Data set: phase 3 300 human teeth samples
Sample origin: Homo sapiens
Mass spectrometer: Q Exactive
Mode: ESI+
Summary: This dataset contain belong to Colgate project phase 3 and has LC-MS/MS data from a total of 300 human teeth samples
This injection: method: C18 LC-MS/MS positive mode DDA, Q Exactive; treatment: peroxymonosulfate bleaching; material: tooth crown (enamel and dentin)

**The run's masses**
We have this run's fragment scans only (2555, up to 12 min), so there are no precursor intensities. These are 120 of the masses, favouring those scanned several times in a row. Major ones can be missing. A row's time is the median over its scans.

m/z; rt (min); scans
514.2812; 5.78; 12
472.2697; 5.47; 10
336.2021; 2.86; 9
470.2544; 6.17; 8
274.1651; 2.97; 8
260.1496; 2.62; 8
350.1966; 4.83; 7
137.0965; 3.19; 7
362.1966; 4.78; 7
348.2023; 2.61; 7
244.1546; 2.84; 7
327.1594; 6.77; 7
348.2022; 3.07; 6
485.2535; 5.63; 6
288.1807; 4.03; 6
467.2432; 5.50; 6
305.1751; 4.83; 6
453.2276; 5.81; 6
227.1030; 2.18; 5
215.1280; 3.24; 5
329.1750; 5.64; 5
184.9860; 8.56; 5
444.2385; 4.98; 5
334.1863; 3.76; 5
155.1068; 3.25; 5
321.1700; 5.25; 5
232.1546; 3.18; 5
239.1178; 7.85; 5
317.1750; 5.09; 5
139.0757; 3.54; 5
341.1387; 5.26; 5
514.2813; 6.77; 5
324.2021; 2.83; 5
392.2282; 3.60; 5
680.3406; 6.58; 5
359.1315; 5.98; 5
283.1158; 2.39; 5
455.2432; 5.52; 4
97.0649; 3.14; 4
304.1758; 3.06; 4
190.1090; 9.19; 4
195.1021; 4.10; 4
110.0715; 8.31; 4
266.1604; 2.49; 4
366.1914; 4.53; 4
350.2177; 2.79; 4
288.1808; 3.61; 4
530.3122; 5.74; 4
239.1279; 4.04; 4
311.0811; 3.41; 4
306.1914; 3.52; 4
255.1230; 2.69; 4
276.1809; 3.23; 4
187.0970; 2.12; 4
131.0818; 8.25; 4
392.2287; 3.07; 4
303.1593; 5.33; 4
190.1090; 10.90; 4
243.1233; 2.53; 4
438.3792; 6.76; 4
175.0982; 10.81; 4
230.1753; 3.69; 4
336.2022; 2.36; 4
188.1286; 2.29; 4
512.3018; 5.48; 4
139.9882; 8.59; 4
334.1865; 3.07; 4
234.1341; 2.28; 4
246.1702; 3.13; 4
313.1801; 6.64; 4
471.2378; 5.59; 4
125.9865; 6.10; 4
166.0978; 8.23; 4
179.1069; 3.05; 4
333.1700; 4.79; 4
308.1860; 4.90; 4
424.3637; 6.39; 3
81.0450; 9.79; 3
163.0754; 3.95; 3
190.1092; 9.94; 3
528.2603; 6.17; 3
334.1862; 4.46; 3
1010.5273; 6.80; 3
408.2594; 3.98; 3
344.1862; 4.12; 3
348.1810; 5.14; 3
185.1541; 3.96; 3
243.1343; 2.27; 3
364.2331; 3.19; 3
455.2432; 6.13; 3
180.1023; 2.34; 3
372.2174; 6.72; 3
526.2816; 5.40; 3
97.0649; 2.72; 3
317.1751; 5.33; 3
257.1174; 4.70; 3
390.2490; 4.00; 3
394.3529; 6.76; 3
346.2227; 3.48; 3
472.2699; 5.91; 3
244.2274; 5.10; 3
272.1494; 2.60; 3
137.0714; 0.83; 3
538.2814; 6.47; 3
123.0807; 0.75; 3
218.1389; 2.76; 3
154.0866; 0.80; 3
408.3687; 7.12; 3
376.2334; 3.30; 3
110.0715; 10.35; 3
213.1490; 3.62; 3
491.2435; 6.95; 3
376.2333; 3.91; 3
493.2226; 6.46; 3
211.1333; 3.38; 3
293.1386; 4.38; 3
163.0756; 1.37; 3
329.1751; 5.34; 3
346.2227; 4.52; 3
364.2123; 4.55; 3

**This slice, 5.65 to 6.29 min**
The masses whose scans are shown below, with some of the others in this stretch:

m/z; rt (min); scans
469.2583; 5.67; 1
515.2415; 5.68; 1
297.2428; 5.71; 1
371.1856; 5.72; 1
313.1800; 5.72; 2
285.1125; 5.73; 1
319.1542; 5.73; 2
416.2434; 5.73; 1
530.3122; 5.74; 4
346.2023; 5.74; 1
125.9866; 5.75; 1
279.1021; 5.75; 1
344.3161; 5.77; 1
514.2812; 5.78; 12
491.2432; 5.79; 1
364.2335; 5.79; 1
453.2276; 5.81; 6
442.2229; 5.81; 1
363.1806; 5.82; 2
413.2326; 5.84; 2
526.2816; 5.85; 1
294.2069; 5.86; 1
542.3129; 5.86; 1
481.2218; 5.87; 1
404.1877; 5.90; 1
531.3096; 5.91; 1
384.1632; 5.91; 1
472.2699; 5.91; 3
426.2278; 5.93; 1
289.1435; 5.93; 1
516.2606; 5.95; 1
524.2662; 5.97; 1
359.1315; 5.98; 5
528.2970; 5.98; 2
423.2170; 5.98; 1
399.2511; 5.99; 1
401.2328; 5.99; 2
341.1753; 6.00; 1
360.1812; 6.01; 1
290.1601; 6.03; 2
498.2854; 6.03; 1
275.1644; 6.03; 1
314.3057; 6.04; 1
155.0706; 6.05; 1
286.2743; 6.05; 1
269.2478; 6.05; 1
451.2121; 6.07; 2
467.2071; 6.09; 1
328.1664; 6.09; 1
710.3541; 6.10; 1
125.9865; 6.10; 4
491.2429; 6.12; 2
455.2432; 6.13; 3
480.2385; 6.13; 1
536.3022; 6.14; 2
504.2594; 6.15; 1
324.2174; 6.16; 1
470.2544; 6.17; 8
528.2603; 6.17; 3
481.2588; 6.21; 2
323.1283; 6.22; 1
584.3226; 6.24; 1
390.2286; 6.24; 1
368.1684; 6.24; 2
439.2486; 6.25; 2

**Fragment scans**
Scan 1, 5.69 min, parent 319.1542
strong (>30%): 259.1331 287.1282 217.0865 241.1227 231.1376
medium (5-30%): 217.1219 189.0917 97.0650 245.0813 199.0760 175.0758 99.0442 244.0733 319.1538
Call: The ion is C18H23O5+.
Annotated peaks:
319.1538 C18H23O5+ (precursor)
287.1282 C17H19O4+ (loss of CH4O)
259.1331 C16H19O3+ (loss of C2H4O2)
245.0813 C14H13O4+ (loss of C4H10O)
244.0733 C14H12O4+•
241.1227 C16H17O2+ (loss of C2H6O3)
231.1376 C15H19O2+ (loss of C3H4O3)
217.1219 C14H17O2+
217.0865 C13H13O3+
199.0760 C13H11O2+
189.0917 C12H13O2+
175.0758 C11H11O2+
99.0442 C5H7O2+
97.0650 C6H9O+

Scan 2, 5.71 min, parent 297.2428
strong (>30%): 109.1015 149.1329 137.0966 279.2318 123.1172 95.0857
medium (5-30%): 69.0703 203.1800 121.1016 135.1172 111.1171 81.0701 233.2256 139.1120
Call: The ion is C18H33O3+.
Annotated peaks:
279.2318 C18H31O2+ (loss of H2O)
203.1800 C15H23+
149.1329 C11H17+
139.1120 C9H15O+
137.0966 C9H13O+
135.1172 C10H15+
123.1172 C9H15+
121.1016 C9H13+
111.1171 C8H15+
109.1015 C8H13+
95.0857 C7H11+
81.0701 C6H9+
69.0703 C5H9+

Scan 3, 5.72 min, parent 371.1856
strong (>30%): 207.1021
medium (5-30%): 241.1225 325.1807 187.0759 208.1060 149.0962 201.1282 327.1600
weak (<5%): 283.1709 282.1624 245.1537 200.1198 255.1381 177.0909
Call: The ion is C22H27O5+.
Annotated peaks:
327.1600 C20H23O4+ (loss of C2H4O)
325.1807 C21H25O3+ (loss of CH2O2)
283.1709 C19H23O2+ (loss of C3H4O3)
241.1225 C16H17O2+
207.1021 C12H15O3+
201.1282 C14H17O+
187.0759 C12H11O2+
149.0962 C10H13O+

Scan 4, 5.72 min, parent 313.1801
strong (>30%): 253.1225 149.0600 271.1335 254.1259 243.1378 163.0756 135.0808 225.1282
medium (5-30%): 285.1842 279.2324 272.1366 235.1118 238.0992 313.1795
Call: Ion C20H25O3+, likely [M+H]+ of C20H24O3; structure open.
Annotated peaks:
313.1795 C20H25O3+ (precursor)
285.1842 C19H25O2+ (loss of CO)
271.1335 C17H19O3+ (loss of C3H6)
253.1225 C17H17O2+ (loss of C3H8O)
243.1378 C16H19O2+ (loss of C4H6O)
238.0992 C16H14O2+•
235.1118 C17H15O+
225.1282 C16H17O+ (loss of C4H8O2)
163.0756 C10H11O2+
149.0600 C9H9O2+
135.0808 C9H11O+

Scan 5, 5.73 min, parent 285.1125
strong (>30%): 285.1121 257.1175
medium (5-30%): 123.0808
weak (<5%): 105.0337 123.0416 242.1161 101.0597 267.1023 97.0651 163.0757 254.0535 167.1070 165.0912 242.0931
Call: The ion is C17H17O4+.
Annotated peaks:
285.1121 C17H17O4+ (precursor)
267.1023 C17H15O3+ (loss of H2O)
257.1175 C16H17O3+ (loss of CO)
165.0912 C10H13O2+
163.0757 C10H11O2+
105.0337 C7H5O+
101.0597 C5H9O2+
97.0651 C6H9O+

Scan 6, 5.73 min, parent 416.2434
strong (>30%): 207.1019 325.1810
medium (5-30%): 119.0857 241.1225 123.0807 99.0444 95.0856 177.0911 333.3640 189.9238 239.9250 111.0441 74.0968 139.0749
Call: Best ion formula, uncertain: C24H34NO5+.
Annotated peaks:
325.1810 C21H25O3+ (loss of C3H9NO2)
241.1225 C16H17O2+
207.1019 C12H15O3+
177.0911 C11H13O2+
139.0749 C8H11O2+
119.0857 C9H11+
111.0441 C6H7O2+
99.0444 C5H7O2+
95.0856 C7H11+
74.0968 C4H12N+

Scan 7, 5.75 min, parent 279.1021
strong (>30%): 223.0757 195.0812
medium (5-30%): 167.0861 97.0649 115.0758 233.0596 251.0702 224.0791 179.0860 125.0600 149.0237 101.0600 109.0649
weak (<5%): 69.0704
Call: The ion is C18H15O3+.
Candidates for C18H14O3 [M+H]+, with the chance of each:
0.10 2-ethoxy-3-phenylnaphthalene-1,4-dione, CCOC1=C(c2ccccc2)C(=O)c2ccccc2C1=O
0.06 2-ethoxy-6-phenylnaphthalene-1,4-dione, CCOC1=CC(=O)c2cc(-c3ccccc3)ccc2C1=O
0.04 2-ethoxy-5-phenylnaphthalene-1,4-dione, CCOC1=CC(=O)c2c(cccc2-c2ccccc2)C1=O
0.80 none of these
Annotated peaks:
251.0702 C16H11O3+ (loss of C2H4)
233.0596 C16H9O2+ (loss of C2H6O)
223.0757 C15H11O2+ (loss of C3H4O)
195.0812 C14H11O+ (loss of C4H4O2)
179.0860 C14H11+
167.0861 C13H11+
149.0237 C8H5O3+
125.0600 C7H9O2+
109.0649 C7H9O+
97.0649 C6H9O+

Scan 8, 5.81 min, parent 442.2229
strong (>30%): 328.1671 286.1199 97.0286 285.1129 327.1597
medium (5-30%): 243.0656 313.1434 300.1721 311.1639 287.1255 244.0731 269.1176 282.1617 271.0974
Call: Ion C25H32NO6+, likely [M+NH4]+ of C25H28O6; structure open.
Annotated peaks:
328.1671 C20H24O4+•
327.1597 C20H23O4+
313.1434 C19H21O4+
311.1639 C20H23O3+
300.1721 C19H24O3+•
286.1199 C17H18O4+•
285.1129 C17H17O4+
271.0974 C16H15O4+
269.1176 C17H17O3+
243.0656 C14H11O4+
97.0286 C5H5O2+

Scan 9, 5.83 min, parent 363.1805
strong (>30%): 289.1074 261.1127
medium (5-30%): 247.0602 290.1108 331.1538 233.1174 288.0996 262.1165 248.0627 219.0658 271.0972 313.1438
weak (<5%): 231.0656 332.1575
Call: Ion C20H27O6+, likely [M+H]+ of C20H26O6; structure open.
Annotated peaks:
331.1538 C19H23O5+ (loss of CH4O)
313.1438 C19H21O4+
289.1074 C16H17O5+ (loss of C4H10O)
261.1127 C15H17O4+
247.0602 C13H11O5+
233.1174 C14H17O3+
231.0656 C13H11O4+
219.0658 C12H11O4+

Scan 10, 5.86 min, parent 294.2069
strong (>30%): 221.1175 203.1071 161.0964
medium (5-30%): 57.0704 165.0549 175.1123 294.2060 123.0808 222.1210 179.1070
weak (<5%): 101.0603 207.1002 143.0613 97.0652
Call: The ion is C17H28NO3+.
Annotated peaks:
294.2060 C17H28NO3+ (precursor)
221.1175 C13H17O3+ (loss of C4H11N)
179.1070 C11H15O2+
175.1123 C12H15O+
165.0549 C9H9O3+
161.0964 C11H13O+
101.0603 C5H9O2+
57.0704 C4H9+

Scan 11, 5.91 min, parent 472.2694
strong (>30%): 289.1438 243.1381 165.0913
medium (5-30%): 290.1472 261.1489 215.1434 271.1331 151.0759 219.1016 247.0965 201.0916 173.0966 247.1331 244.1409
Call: Ion C27H38NO6+, likely [M+NH4]+ of C27H34O6; structure open.
Annotated peaks:
289.1438 C17H21O4+
271.1331 C17H19O3+
261.1489 C16H21O3+
247.1331 C15H19O3+
247.0965 C14H15O4+
243.1381 C16H19O2+
219.1016 C13H15O3+
215.1434 C15H19O+
201.0916 C13H13O2+
173.0966 C12H13O+
165.0913 C10H13O2+
151.0759 C9H11O2+

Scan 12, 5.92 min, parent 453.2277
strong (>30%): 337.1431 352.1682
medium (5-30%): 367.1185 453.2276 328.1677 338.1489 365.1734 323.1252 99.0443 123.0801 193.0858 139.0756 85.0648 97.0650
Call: Ion C27H33O6+, likely [M+H]+ of C27H32O6; structure open.
Annotated peaks:
453.2276 C27H33O6+ (precursor)
367.1185 C21H19O6+ (loss of C6H14)
352.1682 C22H24O4+•
337.1431 C21H21O4+
328.1677 C20H24O4+•
193.0858 C11H13O3+
139.0756 C8H11O2+
99.0443 C5H7O2+
97.0650 C6H9O+
85.0648 C5H9O+

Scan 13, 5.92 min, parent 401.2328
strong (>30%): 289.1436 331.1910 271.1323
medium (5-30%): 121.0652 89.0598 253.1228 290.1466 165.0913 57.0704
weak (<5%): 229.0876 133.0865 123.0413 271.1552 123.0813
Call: The ion is best explained as C24H33O5+.
Annotated peaks:
331.1910 C20H27O4+ (loss of C4H6O)
289.1436 C17H21O4+
271.1323 C17H19O3+
253.1228 C17H17O2+
229.0876 C14H13O3+
165.0913 C10H13O2+
121.0652 C8H9O+
57.0704 C4H9+

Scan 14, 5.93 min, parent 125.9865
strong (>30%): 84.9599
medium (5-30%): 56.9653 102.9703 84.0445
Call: Probably not a sample metabolite as such: calcium adduct ion, CaC3H4NO2+.

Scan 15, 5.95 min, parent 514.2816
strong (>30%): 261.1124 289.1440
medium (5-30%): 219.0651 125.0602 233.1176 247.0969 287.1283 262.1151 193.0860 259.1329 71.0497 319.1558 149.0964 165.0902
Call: Small ions: 149.0964 C10H13O+, 125.0602 C7H9O2+, 71.0497 C4H7O+. No formula scored well. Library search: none.

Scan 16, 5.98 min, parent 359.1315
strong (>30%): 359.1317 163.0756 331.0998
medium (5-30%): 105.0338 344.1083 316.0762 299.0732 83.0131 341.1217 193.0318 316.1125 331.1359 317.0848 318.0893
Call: Best ion formula, uncertain: C20H23O4S+.
Annotated peaks:
359.1317 C20H23O4S+ (precursor)
344.1083 C19H20O4S+•
341.1217 C20H21O3S+ (loss of H2O)
331.1359 C19H23O3S+ (loss of CO)
331.0998 C18H19O4S+ (loss of C2H4)
317.0848 C17H17O4S+ (loss of C3H6)
316.1125 C18H20O3S+•
316.0762 C17H16O4S+•
299.0732 C17H15O3S+ (loss of C3H8O)
193.0318 C10H9O2S+
163.0756 C10H11O2+
105.0338 C7H5O+
83.0131 C4H3O2+

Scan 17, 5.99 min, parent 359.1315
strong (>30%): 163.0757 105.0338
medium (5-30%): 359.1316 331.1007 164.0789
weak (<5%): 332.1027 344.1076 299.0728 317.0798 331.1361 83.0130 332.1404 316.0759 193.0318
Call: No formula scored well. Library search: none.

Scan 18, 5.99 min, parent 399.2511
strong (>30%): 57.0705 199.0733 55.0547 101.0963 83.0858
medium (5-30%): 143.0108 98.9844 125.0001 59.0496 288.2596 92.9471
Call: Putatively Tri(butoxyethyl)phosphate (C18H39O7P, [M+H]+): CCCCOCCOP(=O)(OCCOCCCC)OCCOCCCC.
Annotated peaks:
199.0733 C6H16O5P+
143.0108 C2H8O5P+
125.0001 C2H6O4P+
101.0963 C6H13O+
98.9844 H4O4P+
83.0858 C6H11+
59.0496 C3H7O+
57.0705 C4H9+
55.0547 C4H7+

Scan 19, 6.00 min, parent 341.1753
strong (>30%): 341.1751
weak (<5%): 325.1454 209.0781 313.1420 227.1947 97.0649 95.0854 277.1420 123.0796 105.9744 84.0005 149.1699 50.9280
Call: Best ion formula, uncertain: C21H25O4+. This ion alone may not settle the call.

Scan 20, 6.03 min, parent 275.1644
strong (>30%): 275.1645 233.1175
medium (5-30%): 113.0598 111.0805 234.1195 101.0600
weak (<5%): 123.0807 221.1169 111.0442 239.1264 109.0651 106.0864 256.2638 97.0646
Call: The ion is C17H23O3+.
Annotated peaks:
275.1645 C17H23O3+ (precursor)
233.1175 C14H17O3+ (loss of C3H6)
221.1169 C13H17O3+ (loss of C4H6)
113.0598 C6H9O2+
111.0805 C7H11O+
111.0442 C6H7O2+
109.0651 C7H9O+
101.0600 C5H9O2+
97.0646 C6H9O+

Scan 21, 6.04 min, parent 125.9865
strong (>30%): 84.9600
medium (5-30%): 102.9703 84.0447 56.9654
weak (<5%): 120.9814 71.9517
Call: Probably not a sample metabolite as such: calcium adduct ion, CaC3H4NO2+.

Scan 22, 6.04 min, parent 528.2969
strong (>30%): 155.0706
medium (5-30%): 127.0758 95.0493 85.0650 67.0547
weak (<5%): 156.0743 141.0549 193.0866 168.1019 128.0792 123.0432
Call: Candidate ion formulas, none certain: C30H42NO7+ 0.86. If C30H42NO7+: peaks explained: 155.0706 C8H11O3+, 127.0758 C7H11O2+, 95.0493 C6H7O+, 85.0650 C5H9O+, 67.0547 C5H7+. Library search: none.

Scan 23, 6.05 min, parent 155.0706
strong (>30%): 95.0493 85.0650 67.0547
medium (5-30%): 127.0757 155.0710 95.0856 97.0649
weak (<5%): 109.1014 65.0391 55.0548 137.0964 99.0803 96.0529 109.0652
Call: The ion is C8H11O3+.
Annotated peaks:
155.0710 C8H11O3+ (precursor)
127.0757 C7H11O2+ (loss of CO)
97.0649 C6H9O+ (loss of C2H2O2)
95.0493 C6H7O+ (loss of C2H4O2)
85.0650 C5H9O+ (loss of C3H2O2)
67.0547 C5H7+ (loss of C3H4O3)

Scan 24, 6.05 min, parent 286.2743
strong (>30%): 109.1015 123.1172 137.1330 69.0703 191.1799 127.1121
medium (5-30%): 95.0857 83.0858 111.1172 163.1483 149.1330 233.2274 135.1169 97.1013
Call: Ion C17H36NO2+, likely [M+NH4]+ of C17H32O2; structure open.
Annotated peaks:
233.2274 C17H29+ (loss of 2 H2O + NH3)
191.1799 C14H23+
149.1330 C11H17+
137.1330 C10H17+
135.1169 C10H15+
127.1121 C8H15O+
123.1172 C9H15+
111.1172 C8H15+
109.1015 C8H13+
97.1013 C7H13+
95.0857 C7H11+
83.0858 C6H11+
69.0703 C5H9+

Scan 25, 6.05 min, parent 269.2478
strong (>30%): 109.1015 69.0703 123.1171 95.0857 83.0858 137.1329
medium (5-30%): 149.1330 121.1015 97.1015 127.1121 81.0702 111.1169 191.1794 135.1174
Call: Elutes with scan 24, and the two masses fit one molecule, C17H32O2, as [M+NH4]+ there and [M+H]+ here. So this ion is probably C17H33O2+.
Candidates for C17H32O2 [M+H]+, with the chance of each:
0.16 CC(O)CC1C(C)(O)CCC2C(C)(C)CCCC21C
0.84 none of these
Annotated peaks:
191.1794 C14H23+
137.1329 C10H17+
135.1174 C10H15+
127.1121 C8H15O+
123.1171 C9H15+
121.1015 C9H13+
111.1169 C8H15+
109.1015 C8H13+
97.1015 C7H13+
95.0857 C7H11+
83.0858 C6H11+
81.0702 C6H9+
69.0703 C5H9+

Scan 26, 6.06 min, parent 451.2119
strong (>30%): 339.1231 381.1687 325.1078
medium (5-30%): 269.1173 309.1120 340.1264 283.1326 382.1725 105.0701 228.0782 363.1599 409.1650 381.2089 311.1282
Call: Best ion formula, uncertain: C27H31O6+.
Annotated peaks:
409.1650 C24H25O6+ (loss of C3H6)
381.2089 C24H29O4+ (loss of C3H2O2)
363.1599 C23H23O4+ (loss of C4H8O2)
339.1231 C20H19O5+
325.1078 C19H17O5+
311.1282 C19H19O4+
309.1120 C19H17O4+
283.1326 C18H19O3+
269.1173 C17H17O3+
228.0782 C14H12O3+•
105.0701 C8H9+

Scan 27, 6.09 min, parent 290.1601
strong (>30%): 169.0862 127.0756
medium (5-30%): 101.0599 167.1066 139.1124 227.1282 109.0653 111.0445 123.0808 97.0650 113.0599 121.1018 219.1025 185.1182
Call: Ion C13H24NO6+, likely [M+NH4]+ of C13H20O6; structure open.
Candidates for C13H20O6 [M+NH4]+, with the chance of each:
0.05 6,8-dioxotridecanedioic acid, O=C(O)CCCCC(=O)CC(=O)CCCCC(=O)O
0.03 CCC1CC(=O)OC(C)CC(=O)OC(C)CC(=O)O1
0.03 CC(C)(CC(=O)CC(=O)CC(C)(C)C(=O)O)C(=O)O (in silico)
0.89 none of these
Annotated peaks:
227.1282 C12H19O4+ (loss of CH5NO2)
219.1025 C13H15O3+
185.1182 C10H17O3+
169.0862 C9H13O3+
167.1066 C10H15O2+
139.1124 C9H15O+
127.0756 C7H11O2+
121.1018 C9H13+
113.0599 C6H9O2+
111.0445 C6H7O2+
109.0653 C7H9O+
101.0599 C5H9O2+
97.0650 C6H9O+

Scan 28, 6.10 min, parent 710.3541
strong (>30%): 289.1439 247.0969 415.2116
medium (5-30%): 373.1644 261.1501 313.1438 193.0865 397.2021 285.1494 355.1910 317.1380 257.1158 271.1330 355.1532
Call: Candidate ion formulas, none certain: C39H52NO11+ 0.35. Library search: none.

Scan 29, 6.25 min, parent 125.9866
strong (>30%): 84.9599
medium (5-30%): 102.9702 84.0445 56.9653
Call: Probably not a sample metabolite as such: calcium adduct ion, CaC3H4NO2+.

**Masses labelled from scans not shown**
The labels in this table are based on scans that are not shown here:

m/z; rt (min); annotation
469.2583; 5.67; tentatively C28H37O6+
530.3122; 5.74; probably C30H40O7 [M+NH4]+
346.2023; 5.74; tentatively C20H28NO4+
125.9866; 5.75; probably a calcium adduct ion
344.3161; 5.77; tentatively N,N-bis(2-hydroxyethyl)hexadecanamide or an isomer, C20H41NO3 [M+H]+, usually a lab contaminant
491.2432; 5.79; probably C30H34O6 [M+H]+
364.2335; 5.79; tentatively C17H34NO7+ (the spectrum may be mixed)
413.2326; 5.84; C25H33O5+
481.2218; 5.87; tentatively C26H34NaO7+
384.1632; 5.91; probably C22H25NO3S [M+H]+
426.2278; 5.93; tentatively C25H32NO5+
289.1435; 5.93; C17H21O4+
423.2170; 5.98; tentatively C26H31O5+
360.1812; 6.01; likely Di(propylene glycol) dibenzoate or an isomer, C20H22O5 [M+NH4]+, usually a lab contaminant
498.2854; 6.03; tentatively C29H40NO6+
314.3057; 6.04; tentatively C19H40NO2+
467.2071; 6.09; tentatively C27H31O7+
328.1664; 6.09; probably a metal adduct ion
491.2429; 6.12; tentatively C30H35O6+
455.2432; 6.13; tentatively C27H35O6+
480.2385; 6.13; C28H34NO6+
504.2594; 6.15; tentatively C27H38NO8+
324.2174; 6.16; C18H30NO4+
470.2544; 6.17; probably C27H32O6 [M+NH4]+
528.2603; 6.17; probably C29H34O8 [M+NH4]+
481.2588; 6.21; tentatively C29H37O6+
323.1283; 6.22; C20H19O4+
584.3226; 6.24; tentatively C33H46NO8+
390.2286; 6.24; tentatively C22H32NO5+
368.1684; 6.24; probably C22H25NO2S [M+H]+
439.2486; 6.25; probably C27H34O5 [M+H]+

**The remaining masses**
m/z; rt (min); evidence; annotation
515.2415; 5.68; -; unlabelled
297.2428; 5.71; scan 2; C18H33O3+
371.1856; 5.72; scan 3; C22H27O5+
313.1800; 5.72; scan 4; probably C20H24O3 [M+H]+
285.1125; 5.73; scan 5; C17H17O4+
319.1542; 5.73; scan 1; C18H23O5+
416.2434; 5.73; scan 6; tentatively C24H34NO5+
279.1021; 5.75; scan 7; C18H15O3+
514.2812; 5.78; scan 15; unlabelled
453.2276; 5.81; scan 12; probably C27H32O6 [M+H]+
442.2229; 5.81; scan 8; probably C25H28O6 [M+NH4]+
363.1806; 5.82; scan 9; probably C20H26O6 [M+H]+
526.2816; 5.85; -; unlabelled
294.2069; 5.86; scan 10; C17H28NO3+
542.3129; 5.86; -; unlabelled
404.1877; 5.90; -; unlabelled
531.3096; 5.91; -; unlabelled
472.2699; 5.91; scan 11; probably C27H34O6 [M+NH4]+
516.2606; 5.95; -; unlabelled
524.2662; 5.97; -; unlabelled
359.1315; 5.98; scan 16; tentatively C20H23O4S+
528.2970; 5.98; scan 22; unlabelled
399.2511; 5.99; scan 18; putatively Tri(butoxyethyl)phosphate, C18H39O7P [M+H]+, usually a lab contaminant
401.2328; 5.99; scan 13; C24H33O5+
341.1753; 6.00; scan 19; tentatively C21H25O4+
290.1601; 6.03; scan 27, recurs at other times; probably C13H20O6 [M+NH4]+ (perhaps background, or a peak's tail)
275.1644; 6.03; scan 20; C17H23O3+
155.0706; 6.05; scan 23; C8H11O3+
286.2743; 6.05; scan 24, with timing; probably [M+NH4]+ of the molecule that gives 269.2478 (C17H32O2)
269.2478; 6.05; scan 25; probably C17H32O2 [M+H]+
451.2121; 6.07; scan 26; tentatively C27H31O6+
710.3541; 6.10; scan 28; unlabelled
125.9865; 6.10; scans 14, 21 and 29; probably a calcium adduct ion
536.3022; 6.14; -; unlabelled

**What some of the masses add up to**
- At 6.05 min, 2 masses probably come from one molecule, C17H32O2: 269.2478 [M+H]+ and 286.2743 [M+NH4]+.